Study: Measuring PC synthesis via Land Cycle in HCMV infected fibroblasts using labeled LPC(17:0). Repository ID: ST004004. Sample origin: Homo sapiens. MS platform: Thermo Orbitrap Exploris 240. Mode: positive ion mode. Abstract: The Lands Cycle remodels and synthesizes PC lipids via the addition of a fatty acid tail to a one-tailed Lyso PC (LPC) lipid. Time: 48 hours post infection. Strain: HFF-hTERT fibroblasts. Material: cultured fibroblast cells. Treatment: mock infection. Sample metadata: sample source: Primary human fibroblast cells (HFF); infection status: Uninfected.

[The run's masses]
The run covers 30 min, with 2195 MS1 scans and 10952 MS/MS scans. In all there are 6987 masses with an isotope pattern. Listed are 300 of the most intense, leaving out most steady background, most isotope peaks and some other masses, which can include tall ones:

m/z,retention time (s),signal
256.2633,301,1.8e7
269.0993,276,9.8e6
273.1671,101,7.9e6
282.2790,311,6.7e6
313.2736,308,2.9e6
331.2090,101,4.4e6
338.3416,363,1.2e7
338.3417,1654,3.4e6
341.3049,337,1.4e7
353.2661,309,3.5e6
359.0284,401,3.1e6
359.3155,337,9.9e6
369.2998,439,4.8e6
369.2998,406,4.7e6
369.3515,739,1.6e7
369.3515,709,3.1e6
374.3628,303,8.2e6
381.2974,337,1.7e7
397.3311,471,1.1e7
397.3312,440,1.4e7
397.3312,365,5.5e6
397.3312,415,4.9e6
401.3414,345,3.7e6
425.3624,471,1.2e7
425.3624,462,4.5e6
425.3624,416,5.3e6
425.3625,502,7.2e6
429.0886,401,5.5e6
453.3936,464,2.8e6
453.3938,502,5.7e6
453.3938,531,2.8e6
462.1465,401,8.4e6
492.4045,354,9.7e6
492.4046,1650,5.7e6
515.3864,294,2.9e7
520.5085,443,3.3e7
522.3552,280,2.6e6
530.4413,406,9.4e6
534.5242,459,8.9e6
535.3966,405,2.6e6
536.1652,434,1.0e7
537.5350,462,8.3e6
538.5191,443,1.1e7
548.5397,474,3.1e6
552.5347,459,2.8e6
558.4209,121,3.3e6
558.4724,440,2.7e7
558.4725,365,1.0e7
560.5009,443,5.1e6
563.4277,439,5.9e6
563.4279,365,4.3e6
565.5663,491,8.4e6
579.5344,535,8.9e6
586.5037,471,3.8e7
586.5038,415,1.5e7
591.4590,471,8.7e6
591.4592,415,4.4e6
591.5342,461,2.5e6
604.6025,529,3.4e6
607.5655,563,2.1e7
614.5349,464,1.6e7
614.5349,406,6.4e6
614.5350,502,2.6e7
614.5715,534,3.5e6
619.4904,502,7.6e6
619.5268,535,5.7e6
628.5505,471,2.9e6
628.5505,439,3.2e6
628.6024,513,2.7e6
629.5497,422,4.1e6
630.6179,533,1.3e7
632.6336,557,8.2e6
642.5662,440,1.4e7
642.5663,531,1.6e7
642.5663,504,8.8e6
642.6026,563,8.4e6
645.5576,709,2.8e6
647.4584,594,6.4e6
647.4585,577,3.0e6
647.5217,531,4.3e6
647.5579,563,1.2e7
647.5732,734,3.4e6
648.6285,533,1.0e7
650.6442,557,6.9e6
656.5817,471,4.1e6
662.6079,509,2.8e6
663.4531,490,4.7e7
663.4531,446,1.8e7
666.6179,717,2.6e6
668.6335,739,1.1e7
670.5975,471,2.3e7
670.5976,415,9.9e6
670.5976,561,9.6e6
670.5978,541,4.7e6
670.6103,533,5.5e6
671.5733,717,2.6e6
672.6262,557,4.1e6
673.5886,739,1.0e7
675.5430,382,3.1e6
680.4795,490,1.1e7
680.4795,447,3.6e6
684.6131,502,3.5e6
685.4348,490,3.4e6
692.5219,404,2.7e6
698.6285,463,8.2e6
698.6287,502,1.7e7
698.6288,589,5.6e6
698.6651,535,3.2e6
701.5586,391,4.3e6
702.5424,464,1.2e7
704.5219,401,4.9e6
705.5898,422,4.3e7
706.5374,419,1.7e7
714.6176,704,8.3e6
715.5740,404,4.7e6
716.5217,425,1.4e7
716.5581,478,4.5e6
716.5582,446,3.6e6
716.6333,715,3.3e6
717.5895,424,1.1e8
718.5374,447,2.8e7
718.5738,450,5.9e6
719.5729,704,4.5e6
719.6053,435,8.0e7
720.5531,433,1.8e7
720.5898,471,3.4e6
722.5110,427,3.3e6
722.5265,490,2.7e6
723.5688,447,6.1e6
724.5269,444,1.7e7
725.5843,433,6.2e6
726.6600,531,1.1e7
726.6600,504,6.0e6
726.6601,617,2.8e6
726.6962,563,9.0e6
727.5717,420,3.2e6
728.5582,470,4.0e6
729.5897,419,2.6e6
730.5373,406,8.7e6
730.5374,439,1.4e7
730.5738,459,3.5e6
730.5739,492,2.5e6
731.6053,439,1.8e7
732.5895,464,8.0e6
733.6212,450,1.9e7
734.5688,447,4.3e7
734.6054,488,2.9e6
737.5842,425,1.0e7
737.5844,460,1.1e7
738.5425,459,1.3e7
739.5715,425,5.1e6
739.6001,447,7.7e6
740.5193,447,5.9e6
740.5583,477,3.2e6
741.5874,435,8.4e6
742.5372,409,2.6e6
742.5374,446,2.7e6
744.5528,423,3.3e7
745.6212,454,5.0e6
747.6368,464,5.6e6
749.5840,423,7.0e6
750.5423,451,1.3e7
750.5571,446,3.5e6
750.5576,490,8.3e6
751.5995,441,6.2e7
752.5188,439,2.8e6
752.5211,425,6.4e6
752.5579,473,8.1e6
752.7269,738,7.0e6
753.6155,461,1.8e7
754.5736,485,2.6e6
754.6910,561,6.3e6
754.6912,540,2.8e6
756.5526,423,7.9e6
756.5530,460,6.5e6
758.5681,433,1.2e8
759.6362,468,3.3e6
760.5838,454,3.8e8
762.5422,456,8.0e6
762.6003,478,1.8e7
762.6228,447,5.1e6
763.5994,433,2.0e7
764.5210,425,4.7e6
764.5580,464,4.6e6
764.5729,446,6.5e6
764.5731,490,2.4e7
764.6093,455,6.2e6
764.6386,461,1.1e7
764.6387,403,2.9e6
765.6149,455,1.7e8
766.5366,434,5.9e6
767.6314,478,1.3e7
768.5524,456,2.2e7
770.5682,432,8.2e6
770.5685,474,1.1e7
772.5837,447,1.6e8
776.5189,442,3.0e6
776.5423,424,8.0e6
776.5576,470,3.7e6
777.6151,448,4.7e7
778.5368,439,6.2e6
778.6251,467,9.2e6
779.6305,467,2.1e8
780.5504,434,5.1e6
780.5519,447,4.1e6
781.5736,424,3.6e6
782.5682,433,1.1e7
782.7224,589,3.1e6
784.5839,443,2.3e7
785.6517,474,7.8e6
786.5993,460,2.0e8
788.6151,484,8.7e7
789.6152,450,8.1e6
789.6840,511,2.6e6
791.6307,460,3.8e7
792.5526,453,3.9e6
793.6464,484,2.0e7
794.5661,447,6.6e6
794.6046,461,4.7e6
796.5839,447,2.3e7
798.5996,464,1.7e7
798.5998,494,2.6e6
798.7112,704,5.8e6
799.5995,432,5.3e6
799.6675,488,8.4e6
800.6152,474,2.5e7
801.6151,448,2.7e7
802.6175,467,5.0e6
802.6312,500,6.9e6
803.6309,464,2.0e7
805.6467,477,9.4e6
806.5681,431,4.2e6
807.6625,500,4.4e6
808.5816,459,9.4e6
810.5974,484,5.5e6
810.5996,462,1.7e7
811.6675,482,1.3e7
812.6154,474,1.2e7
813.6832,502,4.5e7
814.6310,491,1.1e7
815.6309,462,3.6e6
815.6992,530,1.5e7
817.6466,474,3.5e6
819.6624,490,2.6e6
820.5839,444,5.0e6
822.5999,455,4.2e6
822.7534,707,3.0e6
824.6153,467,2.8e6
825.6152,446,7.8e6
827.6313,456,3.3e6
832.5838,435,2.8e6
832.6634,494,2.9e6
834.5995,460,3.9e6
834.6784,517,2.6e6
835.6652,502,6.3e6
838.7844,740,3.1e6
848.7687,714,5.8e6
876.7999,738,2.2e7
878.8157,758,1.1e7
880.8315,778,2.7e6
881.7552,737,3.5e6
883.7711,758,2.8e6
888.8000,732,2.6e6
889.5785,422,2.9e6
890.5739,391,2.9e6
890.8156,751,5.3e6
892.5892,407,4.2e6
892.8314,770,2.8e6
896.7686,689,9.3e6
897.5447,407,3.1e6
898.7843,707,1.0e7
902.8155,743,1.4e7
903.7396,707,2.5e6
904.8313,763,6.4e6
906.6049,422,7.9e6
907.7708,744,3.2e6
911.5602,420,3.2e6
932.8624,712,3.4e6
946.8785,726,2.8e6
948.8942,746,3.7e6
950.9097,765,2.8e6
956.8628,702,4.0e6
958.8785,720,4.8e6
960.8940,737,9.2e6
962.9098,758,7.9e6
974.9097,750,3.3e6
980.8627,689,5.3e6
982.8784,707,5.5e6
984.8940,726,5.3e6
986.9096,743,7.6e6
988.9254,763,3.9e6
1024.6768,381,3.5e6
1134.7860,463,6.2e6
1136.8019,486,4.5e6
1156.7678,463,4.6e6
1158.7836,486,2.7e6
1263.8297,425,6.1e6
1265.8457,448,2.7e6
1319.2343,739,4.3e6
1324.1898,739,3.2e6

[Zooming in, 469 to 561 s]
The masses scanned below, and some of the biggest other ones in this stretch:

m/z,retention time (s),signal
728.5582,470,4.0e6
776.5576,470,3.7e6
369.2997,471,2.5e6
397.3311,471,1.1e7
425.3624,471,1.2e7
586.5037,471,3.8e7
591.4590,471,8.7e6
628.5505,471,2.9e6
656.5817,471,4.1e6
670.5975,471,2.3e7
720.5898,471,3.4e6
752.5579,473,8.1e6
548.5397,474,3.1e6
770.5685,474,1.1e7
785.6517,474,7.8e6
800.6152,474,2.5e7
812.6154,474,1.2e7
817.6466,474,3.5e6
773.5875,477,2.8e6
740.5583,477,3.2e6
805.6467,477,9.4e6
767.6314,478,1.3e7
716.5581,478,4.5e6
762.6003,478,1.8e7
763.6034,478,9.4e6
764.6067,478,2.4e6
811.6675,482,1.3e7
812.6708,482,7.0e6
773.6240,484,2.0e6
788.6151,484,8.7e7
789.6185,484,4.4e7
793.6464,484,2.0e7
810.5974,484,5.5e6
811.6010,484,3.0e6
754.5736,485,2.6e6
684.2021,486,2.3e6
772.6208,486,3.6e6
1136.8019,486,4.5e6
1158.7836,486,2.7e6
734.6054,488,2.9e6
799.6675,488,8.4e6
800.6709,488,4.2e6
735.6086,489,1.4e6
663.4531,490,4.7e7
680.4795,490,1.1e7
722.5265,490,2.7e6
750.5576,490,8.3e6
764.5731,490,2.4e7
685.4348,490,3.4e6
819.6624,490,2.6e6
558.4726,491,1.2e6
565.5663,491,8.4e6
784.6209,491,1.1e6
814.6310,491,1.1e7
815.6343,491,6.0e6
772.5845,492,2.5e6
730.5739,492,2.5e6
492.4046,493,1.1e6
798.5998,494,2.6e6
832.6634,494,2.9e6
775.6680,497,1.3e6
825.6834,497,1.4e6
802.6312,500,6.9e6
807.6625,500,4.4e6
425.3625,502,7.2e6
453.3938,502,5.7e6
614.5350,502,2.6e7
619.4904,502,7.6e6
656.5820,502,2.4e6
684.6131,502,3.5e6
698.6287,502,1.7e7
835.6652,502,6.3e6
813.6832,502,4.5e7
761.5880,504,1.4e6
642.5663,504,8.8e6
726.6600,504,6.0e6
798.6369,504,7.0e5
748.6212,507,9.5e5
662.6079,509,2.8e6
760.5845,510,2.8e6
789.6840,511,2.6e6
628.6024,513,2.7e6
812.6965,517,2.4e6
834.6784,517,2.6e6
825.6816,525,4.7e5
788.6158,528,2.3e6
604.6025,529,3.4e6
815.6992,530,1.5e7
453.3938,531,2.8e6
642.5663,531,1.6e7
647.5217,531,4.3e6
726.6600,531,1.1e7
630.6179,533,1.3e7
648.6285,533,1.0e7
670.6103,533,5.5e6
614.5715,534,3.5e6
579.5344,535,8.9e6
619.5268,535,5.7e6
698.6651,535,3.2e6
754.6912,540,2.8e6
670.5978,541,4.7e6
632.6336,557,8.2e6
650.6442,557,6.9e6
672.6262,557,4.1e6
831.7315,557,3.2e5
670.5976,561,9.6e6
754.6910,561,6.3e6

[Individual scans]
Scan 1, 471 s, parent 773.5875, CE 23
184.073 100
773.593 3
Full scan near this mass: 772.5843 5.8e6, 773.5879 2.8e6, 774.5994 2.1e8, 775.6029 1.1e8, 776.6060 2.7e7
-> Best ion formula, uncertain: C43H83NO8P+.

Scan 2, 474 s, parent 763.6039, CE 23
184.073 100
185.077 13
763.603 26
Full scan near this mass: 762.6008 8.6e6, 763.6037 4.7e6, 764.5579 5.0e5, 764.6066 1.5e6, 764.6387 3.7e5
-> Probably PC 34:0, C42H84NO8P, as [M+H]+. The selected precursor is its M+1 isotope peak.

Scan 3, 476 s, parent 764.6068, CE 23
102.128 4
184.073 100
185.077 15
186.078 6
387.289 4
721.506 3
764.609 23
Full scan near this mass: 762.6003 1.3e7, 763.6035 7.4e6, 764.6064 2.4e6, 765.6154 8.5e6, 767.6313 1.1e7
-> Tentatively the lipid PC 34:0 (C42H84NO8P, [M+H]+). The selected precursor is its M+2 isotope peak.

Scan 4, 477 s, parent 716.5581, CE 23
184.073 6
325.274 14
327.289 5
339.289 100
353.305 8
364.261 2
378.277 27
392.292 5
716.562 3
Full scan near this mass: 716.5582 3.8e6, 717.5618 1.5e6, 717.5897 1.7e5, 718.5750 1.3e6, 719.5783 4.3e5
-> Ion formula C40H79NO7P+; adduct and structure open. Likely class: Glycerophospholipids.
Peak formulas, by exact mass:
- 184.073 C5H15NO4P+
- 325.274 C20H37O3+
- 327.289 C20H39O3+
- 339.289 C21H39O3+
- 353.305 C22H41O3+
- 378.277 C19H41NO4P+
- 392.292 C20H43NO4P+
- 716.562 C40H79NO7P+ (precursor)

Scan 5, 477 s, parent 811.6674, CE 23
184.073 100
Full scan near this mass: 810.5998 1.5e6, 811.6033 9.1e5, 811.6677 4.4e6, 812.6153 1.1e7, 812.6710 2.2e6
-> Likely formula C47H91N2O6P ([M+H]+, ion C47H92N2O6P+). Likely class: Sphingolipids.
Peak formulas, by exact mass:
- 184.073 C5H15NO4P+

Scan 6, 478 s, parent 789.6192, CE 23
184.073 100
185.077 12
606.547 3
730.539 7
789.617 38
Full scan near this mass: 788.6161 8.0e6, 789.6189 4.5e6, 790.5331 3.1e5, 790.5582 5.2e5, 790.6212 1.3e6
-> Probably PC 36:1, C44H86NO8P, as [M+H]+. The selected precursor is its M+1 isotope peak.

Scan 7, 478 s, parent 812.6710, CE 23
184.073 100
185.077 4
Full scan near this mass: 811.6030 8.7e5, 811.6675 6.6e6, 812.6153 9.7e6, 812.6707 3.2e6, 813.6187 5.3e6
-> Probably SM 42:3;O2, C47H91N2O6P, as [M+H]+. The selected precursor is its M+1 isotope peak. The spectrum may be mixed.

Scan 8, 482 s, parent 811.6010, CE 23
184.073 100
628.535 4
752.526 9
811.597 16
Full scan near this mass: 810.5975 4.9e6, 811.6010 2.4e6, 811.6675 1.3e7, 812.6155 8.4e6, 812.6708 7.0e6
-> Probably PC 38:4, C46H84NO8P, as [M+H]+. The selected precursor is its M+1 isotope peak. The spectrum may be mixed.

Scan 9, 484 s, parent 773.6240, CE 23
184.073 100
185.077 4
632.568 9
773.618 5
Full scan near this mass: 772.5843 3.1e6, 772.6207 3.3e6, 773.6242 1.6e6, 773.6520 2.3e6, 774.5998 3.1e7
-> [M+H]+ of PC O-36:2, C44H86NO7P. The selected precursor is its M+1 isotope peak. The spectrum may be mixed.

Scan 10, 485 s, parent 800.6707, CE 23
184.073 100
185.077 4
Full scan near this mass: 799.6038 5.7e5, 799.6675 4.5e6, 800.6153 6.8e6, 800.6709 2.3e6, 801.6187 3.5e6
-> Probably SM 41:2;O2, C46H91N2O6P, as [M+H]+. The selected precursor is its M+1 isotope peak. The spectrum may be mixed.

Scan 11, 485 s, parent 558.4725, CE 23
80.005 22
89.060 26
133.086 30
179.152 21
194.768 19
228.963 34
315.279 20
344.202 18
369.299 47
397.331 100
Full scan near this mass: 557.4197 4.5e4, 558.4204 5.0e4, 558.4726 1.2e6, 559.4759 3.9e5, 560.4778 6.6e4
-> Best ion formula, uncertain: C32H64NO6+.
Peak formulas, by exact mass:
- 369.299 C22H41O4+
- 397.331 C24H45O4+

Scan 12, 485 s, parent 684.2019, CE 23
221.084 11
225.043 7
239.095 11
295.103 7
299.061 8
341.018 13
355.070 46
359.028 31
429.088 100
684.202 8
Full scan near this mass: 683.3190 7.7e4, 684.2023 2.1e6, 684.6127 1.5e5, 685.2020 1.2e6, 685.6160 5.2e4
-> Reads as siloxane background ion.

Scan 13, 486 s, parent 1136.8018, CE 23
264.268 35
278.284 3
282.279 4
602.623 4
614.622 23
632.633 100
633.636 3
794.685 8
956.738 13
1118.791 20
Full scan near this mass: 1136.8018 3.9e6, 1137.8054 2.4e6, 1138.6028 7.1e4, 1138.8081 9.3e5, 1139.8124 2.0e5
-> Likely formula C60H113NO18 ([M+H]+, ion C60H114NO18+). Likely class: Sphingolipids.
Peak formulas, by exact mass:
- 264.268 C18H34N+
- 632.633 C42H82NO2+
- 794.685 C48H92NO7+
- 956.738 C54H102NO12+
- 1118.791 C60H112NO17+
Possible structures for C60H113NO18 [M+H]+ (probability):
- 22% CCCCCCCCCCCCCC=CC(O)C(COC1OC(CO)C(OC2OC(CO)C(OC3OC(CO)C(O)C(O)C3O)C(O)C2O)C(O)C1O)NC(=O)CCCCCCCCCCCCCCCCCCCCCCC
- 11% CCCCCCCCCCCCCC=CC(O)C(COC1OC(CO)C(O)C(OC2OC(CO)C(O)C(O)C2O)C1OC1OC(CO)C(O)C(O)C1O)NC(=O)CCCCCCCCCCCCCCCCCCCCCCC
- 9% CCCCCCCCCCCCCC=CC(O)C(COC1OC(COC2OC(CO)C(OC3OC(CO)C(O)C(O)C3O)C(O)C2O)C(O)C(O)C1O)NC(=O)CCCCCCCCCCCCCCCCCCCCCCC
- 8% iGb3Cer d18:1/24:0, CCCCCCCCCCCCCC=CC(O)C(COC1OC(CO)C(OC2OC(CO)C(O)C(OC3OC(CO)C(O)C(O)C3O)C2O)C(O)C1O)NC(=O)CCCCCCCCCCCCCCCCCCCCCCC
- 50% something else

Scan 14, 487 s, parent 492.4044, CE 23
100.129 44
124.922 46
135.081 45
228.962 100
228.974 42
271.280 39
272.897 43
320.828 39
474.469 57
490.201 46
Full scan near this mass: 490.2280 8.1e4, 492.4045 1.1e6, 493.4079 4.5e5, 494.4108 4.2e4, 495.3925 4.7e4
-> Best ion formula, uncertain: C30H54NO4+. This scan alone may not settle the call. Some main peaks are unassigned, so the spectrum may be mixed.

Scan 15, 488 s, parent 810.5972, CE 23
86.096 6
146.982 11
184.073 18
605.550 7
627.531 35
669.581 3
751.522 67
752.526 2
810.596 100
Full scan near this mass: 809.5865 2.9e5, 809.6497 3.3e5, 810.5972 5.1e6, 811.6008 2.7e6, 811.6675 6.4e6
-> Probably PC 36:1, C44H86NO8P, as [M+Na]+. This ion alone may not settle the call.
Peak formulas, by exact mass:
- 86.096 C5H12N+
- 146.982 C2H5NaO4P+
- 627.531 C39H72NaO4+
- 751.522 C41H77NaO8P+
- 810.596 C44H86NNaO8P+ (precursor)

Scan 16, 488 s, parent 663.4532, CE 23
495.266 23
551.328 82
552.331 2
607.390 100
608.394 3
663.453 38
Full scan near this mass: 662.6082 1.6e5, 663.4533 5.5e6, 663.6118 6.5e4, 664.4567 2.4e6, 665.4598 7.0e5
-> Likely Tris(2,4-di-tert-butylphenyl)phosphate, CC(C)(C)c1ccc(OP(=O)(Oc2ccc(C(C)(C)C)cc2C(C)(C)C)Oc2ccc(C(C)(C)C)cc2C(C)(C)C)c(C(C)(C)C)c1 (C42H63O4P, [M+H]+). Likely class: Organic phosphoric acids and derivatives.
Peak formulas, by exact mass:
- 495.266 C30H40O4P+
- 551.328 C34H48O4P+
- 607.390 C38H56O4P+
- 663.453 C42H64O4P+ (precursor)
Possible structures for C42H63O4P [M+H]+ (probability):
- 78% Tris(2,4-di-tert-butylphenyl)phosphate, CC(C)(C)c1ccc(OP(=O)(Oc2ccc(C(C)(C)C)cc2C(C)(C)C)Oc2ccc(C(C)(C)C)cc2C(C)(C)C)c(C(C)(C)C)c1
- 22% something else

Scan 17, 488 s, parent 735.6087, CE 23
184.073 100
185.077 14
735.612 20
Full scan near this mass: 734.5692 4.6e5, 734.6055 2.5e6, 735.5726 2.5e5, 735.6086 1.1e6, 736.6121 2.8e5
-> Probably PC O-33:0, C41H84NO7P, as [M+H]+. The selected precursor is its M+1 isotope peak.

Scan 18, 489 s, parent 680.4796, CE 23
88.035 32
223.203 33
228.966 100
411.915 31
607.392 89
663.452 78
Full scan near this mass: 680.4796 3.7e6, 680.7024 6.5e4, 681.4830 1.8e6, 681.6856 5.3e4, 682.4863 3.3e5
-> Elutes with scan 16, and the two masses fit one molecule, C42H63O4P, as [M+H]+ there and [M+NH4]+ here. That would make the ion C42H67NO4P+.

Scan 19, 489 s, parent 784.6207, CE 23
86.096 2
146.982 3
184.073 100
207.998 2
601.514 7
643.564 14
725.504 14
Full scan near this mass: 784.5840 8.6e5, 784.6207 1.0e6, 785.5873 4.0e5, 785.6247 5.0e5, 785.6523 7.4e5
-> Likely formula C45H86NO7P ([M+H]+, ion C45H87NO7P+).
Peak formulas, by exact mass:
- 184.073 C5H15NO4P+
- 643.564 C42H75O4+

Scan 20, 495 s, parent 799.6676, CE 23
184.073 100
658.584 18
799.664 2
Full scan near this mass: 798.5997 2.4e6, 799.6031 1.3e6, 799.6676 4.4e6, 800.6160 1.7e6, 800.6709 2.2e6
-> Fragments are those of a sphingomyelin. Mass fits SM 41:2;O2, C46H91N2O6P, as [M+H]+. Only the total of carbons and double bonds is known.
Peak formulas, by exact mass:
- 184.073 C5H15NO4P+
- 799.664 C46H92N2O6P+ (precursor)

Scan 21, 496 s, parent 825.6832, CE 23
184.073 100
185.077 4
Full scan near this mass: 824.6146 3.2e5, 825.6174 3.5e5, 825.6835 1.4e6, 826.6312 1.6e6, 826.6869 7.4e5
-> [M+H]+ of SM 43:3;O2, C48H93N2O6P.
Peak formulas, by exact mass:
- 184.073 C5H15NO4P+

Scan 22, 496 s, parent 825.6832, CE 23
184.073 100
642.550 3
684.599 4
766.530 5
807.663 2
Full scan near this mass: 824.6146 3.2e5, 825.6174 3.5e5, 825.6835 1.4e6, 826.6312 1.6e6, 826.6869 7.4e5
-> Best ion formula, uncertain: C48H94N2O6P+.
Peak formulas, by exact mass:
- 184.073 C5H15NO4P+

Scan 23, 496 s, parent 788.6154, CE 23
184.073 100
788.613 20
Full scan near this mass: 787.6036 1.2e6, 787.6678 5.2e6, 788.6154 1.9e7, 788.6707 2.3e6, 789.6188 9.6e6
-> Elutes with scan 15, and the two masses fit one molecule, C44H86NO8P, as [M+Na]+ there and [M+H]+ here. [M+H]+ of PC 36:1, C44H86NO8P.
Peak formulas, by exact mass:
- 184.073 C5H15NO4P+
- 788.613 C44H87NO8P+ (precursor)

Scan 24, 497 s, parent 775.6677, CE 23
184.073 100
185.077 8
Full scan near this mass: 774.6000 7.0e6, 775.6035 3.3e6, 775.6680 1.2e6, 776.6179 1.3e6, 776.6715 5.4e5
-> Probably SM 39:0;O2, C44H91N2O6P, as [M+H]+. The spectrum may be mixed.
Peak formulas, by exact mass:
- 184.073 C5H15NO4P+

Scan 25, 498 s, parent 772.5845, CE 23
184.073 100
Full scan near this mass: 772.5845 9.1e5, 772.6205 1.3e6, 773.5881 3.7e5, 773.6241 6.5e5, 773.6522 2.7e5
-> Likely formula C43H82NO8P ([M+H]+, ion C43H83NO8P+). Likely class: Glycerophospholipids. This scan alone may not settle the call. The spectrum may be mixed.
Peak formulas, by exact mass:
- 184.073 C5H15NO4P+

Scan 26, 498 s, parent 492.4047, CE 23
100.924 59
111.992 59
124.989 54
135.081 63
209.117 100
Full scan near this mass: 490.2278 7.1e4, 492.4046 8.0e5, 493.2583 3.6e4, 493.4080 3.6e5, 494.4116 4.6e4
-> Best ion formula, uncertain: C30H54NO4+.

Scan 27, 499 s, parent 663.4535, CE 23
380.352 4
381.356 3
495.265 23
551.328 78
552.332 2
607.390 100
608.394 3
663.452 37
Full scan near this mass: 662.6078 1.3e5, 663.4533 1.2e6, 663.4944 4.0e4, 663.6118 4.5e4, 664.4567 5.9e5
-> Likely Tris(2,4-di-tert-butylphenyl)phosphate, CC(C)(C)c1ccc(OP(=O)(Oc2ccc(C(C)(C)C)cc2C(C)(C)C)Oc2ccc(C(C)(C)C)cc2C(C)(C)C)c(C(C)(C)C)c1 (C42H63O4P, [M+H]+). Likely class: Organic phosphoric acids and derivatives.
Peak formulas, by exact mass:
- 495.265 C30H40O4P+
- 551.328 C34H48O4P+
- 607.390 C38H56O4P+
- 663.452 C42H64O4P+ (precursor)
Possible structures for C42H63O4P [M+H]+ (probability):
- 78% Tris(2,4-di-tert-butylphenyl)phosphate, CC(C)(C)c1ccc(OP(=O)(Oc2ccc(C(C)(C)C)cc2C(C)(C)C)Oc2ccc(C(C)(C)C)cc2C(C)(C)C)c(C(C)(C)C)c1
- 22% something else

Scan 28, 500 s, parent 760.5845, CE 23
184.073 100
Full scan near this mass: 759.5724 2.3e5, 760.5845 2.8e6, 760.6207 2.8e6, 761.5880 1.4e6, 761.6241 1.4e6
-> Likely formula C42H82NO8P ([M+H]+, ion C42H83NO8P+). Likely class: Glycerophospholipids. This scan alone may not settle the call. The spectrum may be mixed.
Peak formulas, by exact mass:
- 184.073 C5H15NO4P+

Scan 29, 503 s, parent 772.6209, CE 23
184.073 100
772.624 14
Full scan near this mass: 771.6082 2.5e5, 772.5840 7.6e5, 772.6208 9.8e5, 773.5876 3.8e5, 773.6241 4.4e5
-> Probably PC O-36:2, C44H86NO7P, as [M+H]+. This scan alone may not settle the call.
Peak formulas, by exact mass:
- 184.073 C5H15NO4P+
- 772.624 C44H87NO7P+ (precursor)

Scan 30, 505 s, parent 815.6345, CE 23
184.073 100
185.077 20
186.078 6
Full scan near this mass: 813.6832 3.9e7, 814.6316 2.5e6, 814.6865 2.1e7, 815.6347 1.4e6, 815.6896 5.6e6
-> Probably PC 38:2, C46H88NO8P, as [M+H]+. The selected precursor is its M+1 isotope peak. The spectrum may be mixed.

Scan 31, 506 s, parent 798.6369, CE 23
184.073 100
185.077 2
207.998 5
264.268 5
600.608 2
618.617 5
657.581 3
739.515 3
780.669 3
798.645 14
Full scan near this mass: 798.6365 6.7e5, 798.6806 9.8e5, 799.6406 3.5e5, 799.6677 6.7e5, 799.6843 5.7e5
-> Likely formula C46H88NO7P ([M+H]+, ion C46H89NO7P+). Likely class: Glycerophospholipids.
Peak formulas, by exact mass:
- 184.073 C5H15NO4P+
- 264.268 C18H34N+
- 618.617 C41H80NO2+
- 798.645 C46H89NO7P+ (precursor)

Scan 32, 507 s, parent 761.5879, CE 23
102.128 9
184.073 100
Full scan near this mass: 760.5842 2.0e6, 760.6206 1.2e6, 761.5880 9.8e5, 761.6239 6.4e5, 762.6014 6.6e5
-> Probably PC 34:1, C42H82NO8P, as [M+H]+. The selected precursor is its M+1 isotope peak.

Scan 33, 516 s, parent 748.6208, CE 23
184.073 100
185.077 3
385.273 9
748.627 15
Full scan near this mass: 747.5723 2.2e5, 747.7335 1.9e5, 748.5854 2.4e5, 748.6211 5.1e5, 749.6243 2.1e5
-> ether phosphatidylcholine; PC O-34:0; C42H86NO7P; [M+H]+.
Peak formulas, by exact mass:
- 184.073 C5H15NO4P+
- 385.273 C25H37O3+
- 748.627 C42H87NO7P+ (precursor)

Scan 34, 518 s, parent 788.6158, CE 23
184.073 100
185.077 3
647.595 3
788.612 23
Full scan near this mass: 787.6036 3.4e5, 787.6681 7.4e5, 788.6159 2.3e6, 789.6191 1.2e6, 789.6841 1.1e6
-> Likely formula C44H86NO8P ([M+H]+, ion C44H87NO8P+). Likely class: Glycerophospholipids.
Peak formulas, by exact mass:
- 184.073 C5H15NO4P+
- 788.612 C44H87NO8P+ (precursor)

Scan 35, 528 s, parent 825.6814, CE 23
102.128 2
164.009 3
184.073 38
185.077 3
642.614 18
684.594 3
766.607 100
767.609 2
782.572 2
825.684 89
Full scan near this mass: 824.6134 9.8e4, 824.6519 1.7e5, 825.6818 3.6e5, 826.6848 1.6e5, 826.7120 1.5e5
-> Probably SM 41:0;O2, C46H95N2O6P, as [M+Na]+.
Peak formulas, by exact mass:
- 766.607 C43H86NNaO6P+
- 825.684 C46H95N2NaO6P+ (precursor)

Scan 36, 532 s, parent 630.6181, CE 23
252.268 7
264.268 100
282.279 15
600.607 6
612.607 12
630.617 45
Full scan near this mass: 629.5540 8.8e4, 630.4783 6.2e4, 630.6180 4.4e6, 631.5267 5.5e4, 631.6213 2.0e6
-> Ion formula C42H80NO2+; adduct and structure open.
Peak formulas, by exact mass:
- 252.268 C17H34N+
- 264.268 C18H34N+
- 282.279 C18H36NO+
- 600.607 C41H78NO+
- 612.607 C42H78NO+
- 630.617 C42H80NO2+ (precursor)

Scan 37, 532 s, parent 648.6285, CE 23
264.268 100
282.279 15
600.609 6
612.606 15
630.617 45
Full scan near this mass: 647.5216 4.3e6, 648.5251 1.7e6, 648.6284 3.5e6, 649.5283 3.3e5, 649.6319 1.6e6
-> Lipid: Cer 18:1;O2/24:1 (C42H81NO3, [M+H]+).
Peak formulas, by exact mass:
- 264.268 C18H34N+
- 282.279 C18H36NO+
- 600.609 C41H78NO+
- 612.606 C42H78NO+
- 630.617 C42H80NO2+

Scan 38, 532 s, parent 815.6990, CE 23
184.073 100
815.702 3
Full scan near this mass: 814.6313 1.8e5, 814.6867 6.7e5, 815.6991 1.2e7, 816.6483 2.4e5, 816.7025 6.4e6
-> Likely formula C47H95N2O6P ([M+H]+, ion C47H96N2O6P+). Likely class: Sphingolipids.
Peak formulas, by exact mass:
- 184.073 C5H15NO4P+
- 815.702 C47H96N2O6P+ (precursor)

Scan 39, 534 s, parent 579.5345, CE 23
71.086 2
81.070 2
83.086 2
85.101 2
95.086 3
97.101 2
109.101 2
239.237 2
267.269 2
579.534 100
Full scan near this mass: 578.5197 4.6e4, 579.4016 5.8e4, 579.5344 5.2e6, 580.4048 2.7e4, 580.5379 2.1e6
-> Best ion formula, uncertain: C37H71O4+.
Peak formulas, by exact mass:
- 71.086 C5H11+
- 81.070 C6H9+
- 83.086 C6H11+
- 85.101 C6H13+
- 95.086 C7H11+
- 97.101 C7H13+
- 109.101 C8H13+
- 239.237 C16H31O+
- 267.269 C18H35O+
- 579.534 C37H71O4+ (precursor)

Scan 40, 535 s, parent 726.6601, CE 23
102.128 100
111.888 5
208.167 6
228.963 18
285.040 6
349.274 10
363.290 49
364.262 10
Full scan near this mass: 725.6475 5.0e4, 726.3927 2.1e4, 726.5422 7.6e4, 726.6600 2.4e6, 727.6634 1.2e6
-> Best ion formula, uncertain: C44H88NO6+.
Peak formulas, by exact mass:
- 349.274 C22H37O3+
- 363.290 C23H39O3+

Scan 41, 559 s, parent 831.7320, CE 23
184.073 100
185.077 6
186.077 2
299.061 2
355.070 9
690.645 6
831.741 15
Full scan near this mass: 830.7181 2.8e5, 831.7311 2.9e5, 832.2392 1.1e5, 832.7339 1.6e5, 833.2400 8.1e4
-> sphingomyelin; SM 43:0;O2; C48H99N2O6P; [M+H]+.
Peak formulas, by exact mass:
- 184.073 C5H15NO4P+

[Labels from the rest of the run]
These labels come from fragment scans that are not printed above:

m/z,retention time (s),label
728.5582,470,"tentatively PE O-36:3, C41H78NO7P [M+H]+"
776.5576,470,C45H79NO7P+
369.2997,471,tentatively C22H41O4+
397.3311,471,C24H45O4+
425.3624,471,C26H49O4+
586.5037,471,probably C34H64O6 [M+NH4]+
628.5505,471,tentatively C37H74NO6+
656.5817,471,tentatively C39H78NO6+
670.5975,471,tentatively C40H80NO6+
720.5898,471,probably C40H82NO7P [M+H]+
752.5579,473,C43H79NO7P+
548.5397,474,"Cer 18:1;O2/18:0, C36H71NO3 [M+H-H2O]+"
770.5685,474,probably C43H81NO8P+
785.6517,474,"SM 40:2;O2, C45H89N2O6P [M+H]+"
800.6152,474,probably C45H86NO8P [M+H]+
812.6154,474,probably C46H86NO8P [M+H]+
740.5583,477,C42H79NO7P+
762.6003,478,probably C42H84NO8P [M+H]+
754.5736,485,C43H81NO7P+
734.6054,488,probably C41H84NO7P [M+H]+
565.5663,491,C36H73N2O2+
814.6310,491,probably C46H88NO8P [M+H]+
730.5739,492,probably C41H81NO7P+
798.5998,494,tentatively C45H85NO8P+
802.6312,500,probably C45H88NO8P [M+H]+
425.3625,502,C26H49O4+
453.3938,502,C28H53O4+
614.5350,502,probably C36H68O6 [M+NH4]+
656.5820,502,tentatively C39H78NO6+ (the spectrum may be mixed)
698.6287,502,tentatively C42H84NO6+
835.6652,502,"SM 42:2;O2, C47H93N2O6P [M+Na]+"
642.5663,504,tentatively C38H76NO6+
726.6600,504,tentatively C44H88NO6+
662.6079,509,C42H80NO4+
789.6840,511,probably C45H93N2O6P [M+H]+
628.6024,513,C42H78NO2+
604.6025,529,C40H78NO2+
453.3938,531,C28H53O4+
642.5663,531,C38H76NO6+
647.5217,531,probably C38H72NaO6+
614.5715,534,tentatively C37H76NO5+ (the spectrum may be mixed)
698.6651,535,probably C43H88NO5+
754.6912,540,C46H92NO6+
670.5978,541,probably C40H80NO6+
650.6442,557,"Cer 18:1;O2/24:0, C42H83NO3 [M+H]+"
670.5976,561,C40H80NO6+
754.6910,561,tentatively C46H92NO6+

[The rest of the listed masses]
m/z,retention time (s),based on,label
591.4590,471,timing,probably [M+Na]+ of the molecule that gives 586.5037 (C34H64O6)
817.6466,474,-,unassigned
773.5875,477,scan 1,perhaps an isotope peak of C43H83NO8P+
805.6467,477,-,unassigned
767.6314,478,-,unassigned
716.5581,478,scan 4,C40H79NO7P+
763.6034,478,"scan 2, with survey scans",probably an isotope peak of 762.6003
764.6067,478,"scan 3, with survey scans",probably an isotope peak of 762.6003
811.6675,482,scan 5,probably C47H91N2O6P [M+H]+
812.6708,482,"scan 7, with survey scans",probably an isotope peak of 811.6675
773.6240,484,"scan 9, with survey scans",probably an isotope peak of 772.6208
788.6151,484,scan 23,"PC 36:1, C44H86NO8P [M+H]+"
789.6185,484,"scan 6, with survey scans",probably an isotope peak of 788.6151
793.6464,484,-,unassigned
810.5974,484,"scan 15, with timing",probably [M+Na]+ of the molecule that gives 788.6151 (PC 36:1)
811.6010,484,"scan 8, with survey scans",probably an isotope peak of 810.5974
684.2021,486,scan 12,probably a siloxane background ion
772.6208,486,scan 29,"likely PC O-36:2, C44H86NO7P [M+H]+"
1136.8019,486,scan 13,probably C60H113NO18 [M+H]+
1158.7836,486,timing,probably [M+Na]+ of the molecule that gives 1136.8019 (C60H113NO18)
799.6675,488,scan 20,"SM 41:2;O2, C46H91N2O6P [M+H]+"
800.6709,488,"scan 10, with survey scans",probably an isotope peak of 799.6675
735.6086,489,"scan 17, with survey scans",probably an isotope peak of 734.6054
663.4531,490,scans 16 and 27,"likely Tris(2,4-di-tert-butylphenyl)phosphate, C42H63O4P [M+H]+, usually a lab contaminant"
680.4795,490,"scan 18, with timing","probably [M+NH4]+ of the molecule that gives 663.4531 (likely Tris(2,4-di-tert-butylphenyl)phosphate), usually a lab contaminant"
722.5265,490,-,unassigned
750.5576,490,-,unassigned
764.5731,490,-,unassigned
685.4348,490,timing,"probably [M+Na]+ of the molecule that gives 663.4531 (likely Tris(2,4-di-tert-butylphenyl)phosphate), usually a lab contaminant"
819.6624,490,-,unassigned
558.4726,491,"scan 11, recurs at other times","tentatively C32H64NO6+ (perhaps background, or a peak's tail)"
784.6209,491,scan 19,probably C45H86NO7P [M+H]+
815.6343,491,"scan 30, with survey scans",probably an isotope peak of 814.6310
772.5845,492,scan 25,probably C43H82NO8P [M+H]+ (the spectrum may be mixed)
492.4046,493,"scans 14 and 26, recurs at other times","tentatively C30H54NO4+ (the spectrum may be mixed) (perhaps background, or a peak's tail)"
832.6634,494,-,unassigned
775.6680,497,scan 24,"likely SM 39:0;O2, C44H91N2O6P [M+H]+ (the spectrum may be mixed)"
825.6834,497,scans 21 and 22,"SM 43:3;O2, C48H93N2O6P [M+H]+"
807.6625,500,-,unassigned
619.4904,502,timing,probably [M+Na]+ of the molecule that gives 614.5350 (C36H68O6)
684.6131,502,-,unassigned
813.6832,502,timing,probably [M+H]+ of the molecule that gives 835.6652 (SM 42:2;O2)
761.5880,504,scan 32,perhaps an isotope peak of C42H83NO8P+
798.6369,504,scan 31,probably C46H88NO7P [M+H]+
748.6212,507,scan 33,"PC O-34:0, C42H86NO7P [M+H]+"
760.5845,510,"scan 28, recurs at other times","probably C42H82NO8P [M+H]+ (the spectrum may be mixed) (perhaps background, or a peak's tail)"
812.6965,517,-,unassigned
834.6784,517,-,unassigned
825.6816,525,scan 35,"likely SM 41:0;O2, C46H95N2O6P [M+Na]+"
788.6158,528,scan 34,probably C44H86NO8P [M+H]+
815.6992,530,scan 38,probably C47H95N2O6P [M+H]+
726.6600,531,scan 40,tentatively C44H88NO6+
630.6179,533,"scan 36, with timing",probably [M+H-H2O]+ of the molecule that gives 648.6285 (Cer 18:1;O2/24:1)
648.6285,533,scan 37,"Cer 18:1;O2/24:1, C42H81NO3 [M+H]+"
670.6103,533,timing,probably [M+Na]+ of the molecule that gives 648.6285 (Cer 18:1;O2/24:1)
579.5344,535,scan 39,tentatively C37H71O4+
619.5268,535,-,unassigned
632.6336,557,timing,probably [M+H-H2O]+ of the molecule that gives 650.6442 (Cer 18:1;O2/24:0)
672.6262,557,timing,probably [M+Na]+ of the molecule that gives 650.6442 (Cer 18:1;O2/24:0)
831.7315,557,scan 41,"SM 43:0;O2, C48H99N2O6P [M+H]+"

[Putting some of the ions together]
- At 471 s, 2 masses probably come from one molecule, C34H64O6: 586.5037 [M+NH4]+ and 591.4590 [M+Na]+.
- At 484 s, 2 masses probably come from one molecule, PC 36:1 (C44H86NO8P): 788.6151 [M+H]+ and 810.5974 [M+Na]+.
- At 486 s, 2 masses probably come from one molecule, C60H113NO18: 1136.8019 [M+H]+ and 1158.7836 [M+Na]+.
- At 490 s, 3 masses probably come from one molecule, likely Tris(2,4-di-tert-butylphenyl)phosphate (C42H63O4P), usually a lab contaminant: 663.4531 [M+H]+, 685.4348 [M+Na]+ and 680.4795 [M+NH4]+.
- At 502 s, 2 masses probably come from one molecule, SM 42:2;O2 (C47H93N2O6P): 835.6652 [M+Na]+ and 813.6832 [M+H]+.
- At 502 s, 2 masses probably come from one molecule, C36H68O6: 614.5350 [M+NH4]+ and 619.4904 [M+Na]+.
- At 533 s, 3 masses probably come from one molecule, Cer 18:1;O2/24:1 (C42H81NO3): 648.6285 [M+H]+, 670.6103 [M+Na]+ and 630.6179 [M+H-H2O]+.
- At 557 s, 3 masses probably come from one molecule, Cer 18:1;O2/24:0 (C42H83NO3): 650.6442 [M+H]+, 672.6262 [M+Na]+ and 632.6336 [M+H-H2O]+.